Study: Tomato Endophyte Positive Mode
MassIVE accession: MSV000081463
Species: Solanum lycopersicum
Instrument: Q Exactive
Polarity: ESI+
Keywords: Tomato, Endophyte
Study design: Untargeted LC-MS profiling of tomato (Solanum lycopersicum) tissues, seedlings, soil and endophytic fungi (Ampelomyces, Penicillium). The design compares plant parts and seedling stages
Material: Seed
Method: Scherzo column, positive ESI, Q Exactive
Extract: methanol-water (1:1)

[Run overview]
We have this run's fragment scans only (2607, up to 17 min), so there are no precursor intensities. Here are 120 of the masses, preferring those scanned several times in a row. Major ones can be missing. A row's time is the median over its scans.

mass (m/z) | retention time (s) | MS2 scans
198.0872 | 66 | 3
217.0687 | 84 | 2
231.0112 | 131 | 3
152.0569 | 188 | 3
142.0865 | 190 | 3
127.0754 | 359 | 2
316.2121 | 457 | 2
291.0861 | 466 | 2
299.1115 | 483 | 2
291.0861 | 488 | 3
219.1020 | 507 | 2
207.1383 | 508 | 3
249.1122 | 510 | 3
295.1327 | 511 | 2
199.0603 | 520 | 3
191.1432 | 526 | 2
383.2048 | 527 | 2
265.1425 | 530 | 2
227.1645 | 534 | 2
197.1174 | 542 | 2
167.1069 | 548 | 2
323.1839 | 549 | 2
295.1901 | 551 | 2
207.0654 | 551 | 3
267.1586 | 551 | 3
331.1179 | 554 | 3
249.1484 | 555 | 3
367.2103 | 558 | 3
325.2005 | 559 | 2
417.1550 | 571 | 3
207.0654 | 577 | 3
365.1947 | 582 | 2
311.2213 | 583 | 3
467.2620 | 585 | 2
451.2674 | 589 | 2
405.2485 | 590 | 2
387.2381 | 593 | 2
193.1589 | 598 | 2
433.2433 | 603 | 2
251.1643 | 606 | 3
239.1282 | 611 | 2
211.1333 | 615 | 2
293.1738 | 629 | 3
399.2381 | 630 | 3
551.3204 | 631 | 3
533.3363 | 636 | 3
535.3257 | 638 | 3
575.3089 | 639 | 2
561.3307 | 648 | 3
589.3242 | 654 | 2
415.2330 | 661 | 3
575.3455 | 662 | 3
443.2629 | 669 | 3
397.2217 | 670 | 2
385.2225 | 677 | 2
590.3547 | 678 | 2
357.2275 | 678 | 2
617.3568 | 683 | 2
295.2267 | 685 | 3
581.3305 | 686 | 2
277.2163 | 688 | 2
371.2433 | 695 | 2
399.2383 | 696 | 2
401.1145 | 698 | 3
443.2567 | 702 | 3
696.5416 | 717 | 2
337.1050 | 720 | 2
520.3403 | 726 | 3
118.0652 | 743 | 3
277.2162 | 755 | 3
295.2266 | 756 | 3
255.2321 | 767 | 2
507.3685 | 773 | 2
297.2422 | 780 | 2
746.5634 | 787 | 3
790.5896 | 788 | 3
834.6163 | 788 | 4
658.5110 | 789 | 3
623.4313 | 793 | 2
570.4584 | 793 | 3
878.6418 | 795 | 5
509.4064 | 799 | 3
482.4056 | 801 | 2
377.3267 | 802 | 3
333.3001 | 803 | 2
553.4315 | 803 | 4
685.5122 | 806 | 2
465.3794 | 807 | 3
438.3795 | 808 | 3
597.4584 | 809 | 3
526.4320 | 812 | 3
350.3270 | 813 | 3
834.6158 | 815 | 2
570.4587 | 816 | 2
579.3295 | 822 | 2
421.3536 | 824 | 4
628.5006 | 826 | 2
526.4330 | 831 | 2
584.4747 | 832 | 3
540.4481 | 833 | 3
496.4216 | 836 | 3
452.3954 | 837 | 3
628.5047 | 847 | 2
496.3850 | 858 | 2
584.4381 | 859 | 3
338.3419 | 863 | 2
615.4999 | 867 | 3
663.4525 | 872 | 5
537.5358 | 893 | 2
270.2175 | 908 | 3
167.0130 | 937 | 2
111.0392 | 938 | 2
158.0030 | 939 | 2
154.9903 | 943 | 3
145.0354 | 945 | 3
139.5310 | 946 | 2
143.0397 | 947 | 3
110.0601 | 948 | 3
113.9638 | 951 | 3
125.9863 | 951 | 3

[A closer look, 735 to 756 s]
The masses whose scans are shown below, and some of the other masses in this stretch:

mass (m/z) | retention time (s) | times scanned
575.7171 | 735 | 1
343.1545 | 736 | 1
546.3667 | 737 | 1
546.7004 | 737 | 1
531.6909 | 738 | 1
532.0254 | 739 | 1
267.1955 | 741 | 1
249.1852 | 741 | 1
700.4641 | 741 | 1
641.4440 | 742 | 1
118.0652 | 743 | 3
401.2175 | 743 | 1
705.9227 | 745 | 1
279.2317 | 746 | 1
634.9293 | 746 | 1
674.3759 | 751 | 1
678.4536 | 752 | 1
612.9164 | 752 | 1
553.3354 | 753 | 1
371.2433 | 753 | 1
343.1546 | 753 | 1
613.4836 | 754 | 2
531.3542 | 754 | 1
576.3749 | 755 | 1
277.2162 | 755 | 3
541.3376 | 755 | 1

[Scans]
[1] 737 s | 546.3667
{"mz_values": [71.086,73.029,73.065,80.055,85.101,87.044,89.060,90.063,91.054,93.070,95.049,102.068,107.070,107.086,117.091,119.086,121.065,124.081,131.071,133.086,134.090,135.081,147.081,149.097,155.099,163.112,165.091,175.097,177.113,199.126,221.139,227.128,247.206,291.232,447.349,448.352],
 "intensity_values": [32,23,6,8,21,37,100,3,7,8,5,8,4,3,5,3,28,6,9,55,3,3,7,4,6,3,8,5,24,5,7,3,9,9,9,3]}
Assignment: Fragment formulas: 133.086 C6H13O3+, 89.060 C4H9O2+, 87.044 C4H7O2+. Likely formula C28H48O9 ([M+NH4]+, ion C28H52NO9+). (p = 0.73)

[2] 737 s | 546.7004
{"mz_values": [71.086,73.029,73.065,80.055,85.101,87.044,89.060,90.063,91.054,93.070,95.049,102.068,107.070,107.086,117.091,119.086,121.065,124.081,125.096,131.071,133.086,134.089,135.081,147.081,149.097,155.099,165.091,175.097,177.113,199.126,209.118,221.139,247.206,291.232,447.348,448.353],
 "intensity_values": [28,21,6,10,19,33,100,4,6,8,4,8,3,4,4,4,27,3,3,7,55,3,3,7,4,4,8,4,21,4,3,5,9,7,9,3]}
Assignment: Low-mass fragments fit 133.086 C6H13O3+, 121.065 C8H9O+, 89.060 C4H9O2+, 87.044 C4H7O2+, 71.086 C5H11+.

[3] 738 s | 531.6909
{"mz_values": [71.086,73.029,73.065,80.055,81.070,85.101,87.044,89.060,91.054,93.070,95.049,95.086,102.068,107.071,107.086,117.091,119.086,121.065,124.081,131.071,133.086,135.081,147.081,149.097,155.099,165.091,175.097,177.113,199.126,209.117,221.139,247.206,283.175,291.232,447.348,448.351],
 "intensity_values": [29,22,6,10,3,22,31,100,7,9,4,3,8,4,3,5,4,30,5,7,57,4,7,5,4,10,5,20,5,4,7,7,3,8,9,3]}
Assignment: Low-mass fragments fit 133.086 C6H13O3+, 121.065 C8H9O+, 89.060 C4H9O2+, 87.044 C4H7O2+, 71.086 C5H11+.

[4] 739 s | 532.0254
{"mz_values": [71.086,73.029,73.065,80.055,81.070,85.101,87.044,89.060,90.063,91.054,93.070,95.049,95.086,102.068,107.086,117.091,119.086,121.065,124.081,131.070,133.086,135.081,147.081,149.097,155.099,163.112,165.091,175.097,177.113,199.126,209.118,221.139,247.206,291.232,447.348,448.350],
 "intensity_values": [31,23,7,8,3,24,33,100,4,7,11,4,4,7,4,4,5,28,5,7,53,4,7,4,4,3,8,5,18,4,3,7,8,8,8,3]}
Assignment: Tentative formulas, best first: C15H20NO16P2+ 0.22. Low-mass fragments fit 133.086 C6H13O3+, 121.065 C8H9O+, 89.060 C4H9O2+, 87.044 C4H7O2+, 71.086 C5H11+.

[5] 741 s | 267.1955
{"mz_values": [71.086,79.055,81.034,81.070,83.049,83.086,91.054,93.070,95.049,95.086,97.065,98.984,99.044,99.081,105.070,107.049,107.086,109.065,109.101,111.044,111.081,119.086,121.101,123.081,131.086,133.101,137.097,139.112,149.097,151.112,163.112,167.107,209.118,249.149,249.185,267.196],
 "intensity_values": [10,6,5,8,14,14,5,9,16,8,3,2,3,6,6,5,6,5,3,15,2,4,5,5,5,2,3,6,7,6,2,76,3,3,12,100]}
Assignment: Fragments: 167.107 C10H15O2+, 111.044 C6H7O2+, 95.049 C6H7O+, 83.049 C5H7O+. Ion formula C16H27O3+; adduct and structure open. (p = 1.00)

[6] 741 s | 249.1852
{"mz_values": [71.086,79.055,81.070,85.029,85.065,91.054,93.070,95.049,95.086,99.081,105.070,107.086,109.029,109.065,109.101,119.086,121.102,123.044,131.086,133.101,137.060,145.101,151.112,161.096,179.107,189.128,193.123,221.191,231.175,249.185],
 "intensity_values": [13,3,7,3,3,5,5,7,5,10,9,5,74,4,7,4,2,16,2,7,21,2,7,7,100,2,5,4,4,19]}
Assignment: Assigned product ions: 179.107 C11H15O2+, 137.060 C8H9O2+, 109.029 C6H5O2+. Ion formula C16H25O2+; adduct and structure open. (p = 0.99)

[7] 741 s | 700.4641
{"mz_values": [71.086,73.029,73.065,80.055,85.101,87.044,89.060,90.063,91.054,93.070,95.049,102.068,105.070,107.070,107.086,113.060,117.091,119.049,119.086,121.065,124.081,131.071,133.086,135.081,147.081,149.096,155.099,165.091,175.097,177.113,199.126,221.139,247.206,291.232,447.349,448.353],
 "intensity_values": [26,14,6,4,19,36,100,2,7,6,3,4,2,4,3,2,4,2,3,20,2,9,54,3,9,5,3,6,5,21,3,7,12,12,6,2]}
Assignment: Tentative formulas, best first: C37H66NO11+ 0.70. Top candidate: [M+NH4]+ of C37H62O11. Low-mass fragments fit 133.086 C6H13O3+, 121.065 C8H9O+, 89.060 C4H9O2+, 87.044 C4H7O2+, 71.086 C5H11+.

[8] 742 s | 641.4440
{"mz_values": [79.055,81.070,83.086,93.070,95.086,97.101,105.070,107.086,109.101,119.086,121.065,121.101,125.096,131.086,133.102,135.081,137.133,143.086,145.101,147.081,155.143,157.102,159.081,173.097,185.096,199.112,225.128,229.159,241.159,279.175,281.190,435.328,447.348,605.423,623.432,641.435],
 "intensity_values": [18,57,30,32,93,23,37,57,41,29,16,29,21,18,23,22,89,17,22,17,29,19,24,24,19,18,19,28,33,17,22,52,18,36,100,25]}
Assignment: Tentative composition C39H61O7+. Another ion of the same compound would help confirm this. (p = 0.84)

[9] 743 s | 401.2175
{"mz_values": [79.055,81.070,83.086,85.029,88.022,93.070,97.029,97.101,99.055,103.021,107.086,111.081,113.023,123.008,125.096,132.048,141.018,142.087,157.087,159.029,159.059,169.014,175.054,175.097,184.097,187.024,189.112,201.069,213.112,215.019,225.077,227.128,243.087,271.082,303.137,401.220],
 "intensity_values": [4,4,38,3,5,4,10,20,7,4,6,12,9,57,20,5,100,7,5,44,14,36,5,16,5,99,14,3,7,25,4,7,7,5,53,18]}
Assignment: Peaks explained: 187.024 C7H7O6+, 159.029 C6H7O5+, 141.018 C6H5O4+, 83.086 C6H11+. Likely formula C20H32O8 ([M+H]+, ion C20H33O8+). (p = 0.83)

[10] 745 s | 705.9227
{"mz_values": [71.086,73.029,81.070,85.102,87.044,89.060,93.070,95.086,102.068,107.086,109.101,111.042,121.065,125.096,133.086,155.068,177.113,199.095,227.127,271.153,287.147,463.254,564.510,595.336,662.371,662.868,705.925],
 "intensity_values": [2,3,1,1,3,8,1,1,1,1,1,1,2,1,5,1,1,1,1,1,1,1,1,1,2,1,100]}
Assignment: Low-mass fragments fit 133.086 C6H13O3+, 121.065 C8H9O+, 89.060 C4H9O2+, 87.044 C4H7O2+, 73.029 C3H5O2+.

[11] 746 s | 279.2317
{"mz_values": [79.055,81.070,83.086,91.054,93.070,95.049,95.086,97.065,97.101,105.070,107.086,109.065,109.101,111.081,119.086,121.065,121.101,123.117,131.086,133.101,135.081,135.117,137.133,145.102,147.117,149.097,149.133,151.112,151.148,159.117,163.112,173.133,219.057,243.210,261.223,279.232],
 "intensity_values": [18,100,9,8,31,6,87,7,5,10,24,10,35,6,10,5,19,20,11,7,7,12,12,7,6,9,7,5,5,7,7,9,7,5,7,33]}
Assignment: Fragment formulas: 123.117 C9H15+, 109.101 C8H13+, 107.086 C8H11+, 95.086 C7H11+, 93.070 C7H9+, 81.070 C6H9+. Likely the lipid FA 18:3 (C18H30O2, [M+H]+). (p = 0.82)

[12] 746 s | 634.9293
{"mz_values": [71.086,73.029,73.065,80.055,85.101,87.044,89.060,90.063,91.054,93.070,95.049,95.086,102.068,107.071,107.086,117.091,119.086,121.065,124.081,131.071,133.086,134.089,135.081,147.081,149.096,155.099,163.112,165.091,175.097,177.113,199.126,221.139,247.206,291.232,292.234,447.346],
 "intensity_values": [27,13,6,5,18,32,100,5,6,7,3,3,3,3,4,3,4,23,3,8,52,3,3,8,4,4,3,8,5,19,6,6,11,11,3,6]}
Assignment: Low-mass fragments fit 133.086 C6H13O3+, 121.065 C8H9O+, 89.060 C4H9O2+, 87.044 C4H7O2+, 71.086 C5H11+.

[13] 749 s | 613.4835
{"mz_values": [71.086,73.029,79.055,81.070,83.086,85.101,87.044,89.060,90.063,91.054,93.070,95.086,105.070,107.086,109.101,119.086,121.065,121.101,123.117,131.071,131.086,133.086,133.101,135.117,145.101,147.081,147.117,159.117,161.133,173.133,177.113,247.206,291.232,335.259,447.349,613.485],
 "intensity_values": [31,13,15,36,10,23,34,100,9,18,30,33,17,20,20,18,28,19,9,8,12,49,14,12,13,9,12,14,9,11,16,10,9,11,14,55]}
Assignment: Assigned product ions: 87.044 C4H7O2+, 81.070 C6H9+. Likely formula C39H64O5 ([M+H]+, ion C39H65O5+). (p = 0.93) Class: Glycerolipids.

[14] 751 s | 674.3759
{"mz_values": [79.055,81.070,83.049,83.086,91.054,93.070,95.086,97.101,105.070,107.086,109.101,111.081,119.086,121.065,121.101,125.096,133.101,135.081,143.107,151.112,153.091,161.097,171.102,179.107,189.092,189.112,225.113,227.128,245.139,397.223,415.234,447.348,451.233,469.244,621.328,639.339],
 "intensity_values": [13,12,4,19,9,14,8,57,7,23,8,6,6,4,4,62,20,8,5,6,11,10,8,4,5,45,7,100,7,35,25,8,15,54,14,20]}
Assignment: Tentative formulas, best first: C33H56NO13+ 0.59. Top candidate: [M+NH4]+ of C33H52O13. Assuming C33H56NO13+: fragment formulas: 227.128 C12H19O4+, 125.096 C8H13O+, 97.101 C7H13+. Losses from the precursor: H2O + NH3 to 639.339.

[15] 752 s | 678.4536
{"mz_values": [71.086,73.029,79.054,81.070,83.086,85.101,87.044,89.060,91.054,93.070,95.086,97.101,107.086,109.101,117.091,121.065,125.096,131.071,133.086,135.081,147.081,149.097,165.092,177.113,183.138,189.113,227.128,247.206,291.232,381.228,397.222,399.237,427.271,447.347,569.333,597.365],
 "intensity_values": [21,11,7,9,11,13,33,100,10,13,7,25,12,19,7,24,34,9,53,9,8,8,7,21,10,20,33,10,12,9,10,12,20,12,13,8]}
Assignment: Low-mass fragments fit 133.086 C6H13O3+, 125.096 C8H13O+, 97.101 C7H13+, 89.060 C4H9O2+, 87.044 C4H7O2+.

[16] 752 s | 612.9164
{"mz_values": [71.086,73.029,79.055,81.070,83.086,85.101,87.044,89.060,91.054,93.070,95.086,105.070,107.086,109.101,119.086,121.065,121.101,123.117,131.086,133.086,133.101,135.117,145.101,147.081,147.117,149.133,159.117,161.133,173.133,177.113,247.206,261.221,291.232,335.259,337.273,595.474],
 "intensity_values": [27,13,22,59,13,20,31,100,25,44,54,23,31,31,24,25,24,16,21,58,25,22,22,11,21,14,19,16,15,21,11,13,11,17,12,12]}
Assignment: Low-mass fragments fit 133.086 C6H13O3+, 95.086 C7H11+, 93.070 C7H9+, 89.060 C4H9O2+, 81.070 C6H9+.

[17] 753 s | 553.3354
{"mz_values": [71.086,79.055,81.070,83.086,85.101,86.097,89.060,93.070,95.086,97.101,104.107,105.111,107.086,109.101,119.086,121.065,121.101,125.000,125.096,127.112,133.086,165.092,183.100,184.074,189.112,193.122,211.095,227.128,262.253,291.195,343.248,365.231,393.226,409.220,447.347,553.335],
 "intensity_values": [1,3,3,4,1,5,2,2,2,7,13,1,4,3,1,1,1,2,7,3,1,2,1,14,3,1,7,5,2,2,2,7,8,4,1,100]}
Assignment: Low-mass fragments fit 125.096 C8H13O+, 107.086 C8H11+, 104.107 C5H14NO+, 97.101 C7H13+, 86.097 C5H12N+.

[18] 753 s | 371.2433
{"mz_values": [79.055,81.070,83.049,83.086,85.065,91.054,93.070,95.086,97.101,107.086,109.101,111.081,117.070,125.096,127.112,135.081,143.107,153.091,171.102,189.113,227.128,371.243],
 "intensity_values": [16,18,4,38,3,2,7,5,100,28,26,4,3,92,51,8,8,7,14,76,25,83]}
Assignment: Likely formula C20H34O6 ([M+H]+, ion C20H35O6+). (p = 0.81)

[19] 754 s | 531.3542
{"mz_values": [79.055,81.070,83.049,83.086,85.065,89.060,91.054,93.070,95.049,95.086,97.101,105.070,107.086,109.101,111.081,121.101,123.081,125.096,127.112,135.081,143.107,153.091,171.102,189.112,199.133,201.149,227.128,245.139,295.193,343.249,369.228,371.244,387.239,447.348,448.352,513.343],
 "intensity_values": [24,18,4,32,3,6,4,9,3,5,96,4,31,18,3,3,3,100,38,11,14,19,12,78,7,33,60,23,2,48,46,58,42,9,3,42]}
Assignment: Assigned ions: 125.096 C8H13O+, 97.101 C7H13+. Tentative composition C28H51O9+.

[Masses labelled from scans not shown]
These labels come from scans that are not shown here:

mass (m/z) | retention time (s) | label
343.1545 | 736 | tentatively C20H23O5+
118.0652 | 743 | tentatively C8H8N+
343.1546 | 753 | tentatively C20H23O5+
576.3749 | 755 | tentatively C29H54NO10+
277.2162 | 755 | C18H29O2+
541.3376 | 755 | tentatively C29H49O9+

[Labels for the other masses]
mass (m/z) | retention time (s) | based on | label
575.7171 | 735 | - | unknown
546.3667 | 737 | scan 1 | probably C28H48O9 [M+NH4]+
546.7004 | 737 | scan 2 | unknown
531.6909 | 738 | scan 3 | unknown
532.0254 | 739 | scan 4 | unknown
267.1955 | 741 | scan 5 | C16H27O3+
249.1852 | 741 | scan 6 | C16H25O2+
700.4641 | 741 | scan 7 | unknown
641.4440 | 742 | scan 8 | tentatively C39H61O7+
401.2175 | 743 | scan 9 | probably C20H32O8 [M+H]+
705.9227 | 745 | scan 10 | unknown
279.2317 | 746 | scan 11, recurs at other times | likely FA 18:3, C18H30O2 [M+H]+ (perhaps background, or a peak's tail)
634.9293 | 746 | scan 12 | unknown
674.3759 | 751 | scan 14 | unknown
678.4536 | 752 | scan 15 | unknown
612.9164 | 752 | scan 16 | unknown
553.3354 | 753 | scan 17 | unknown
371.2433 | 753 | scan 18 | probably C20H34O6 [M+H]+
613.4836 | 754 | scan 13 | probably C39H64O5 [M+H]+
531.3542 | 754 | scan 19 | tentatively C28H51O9+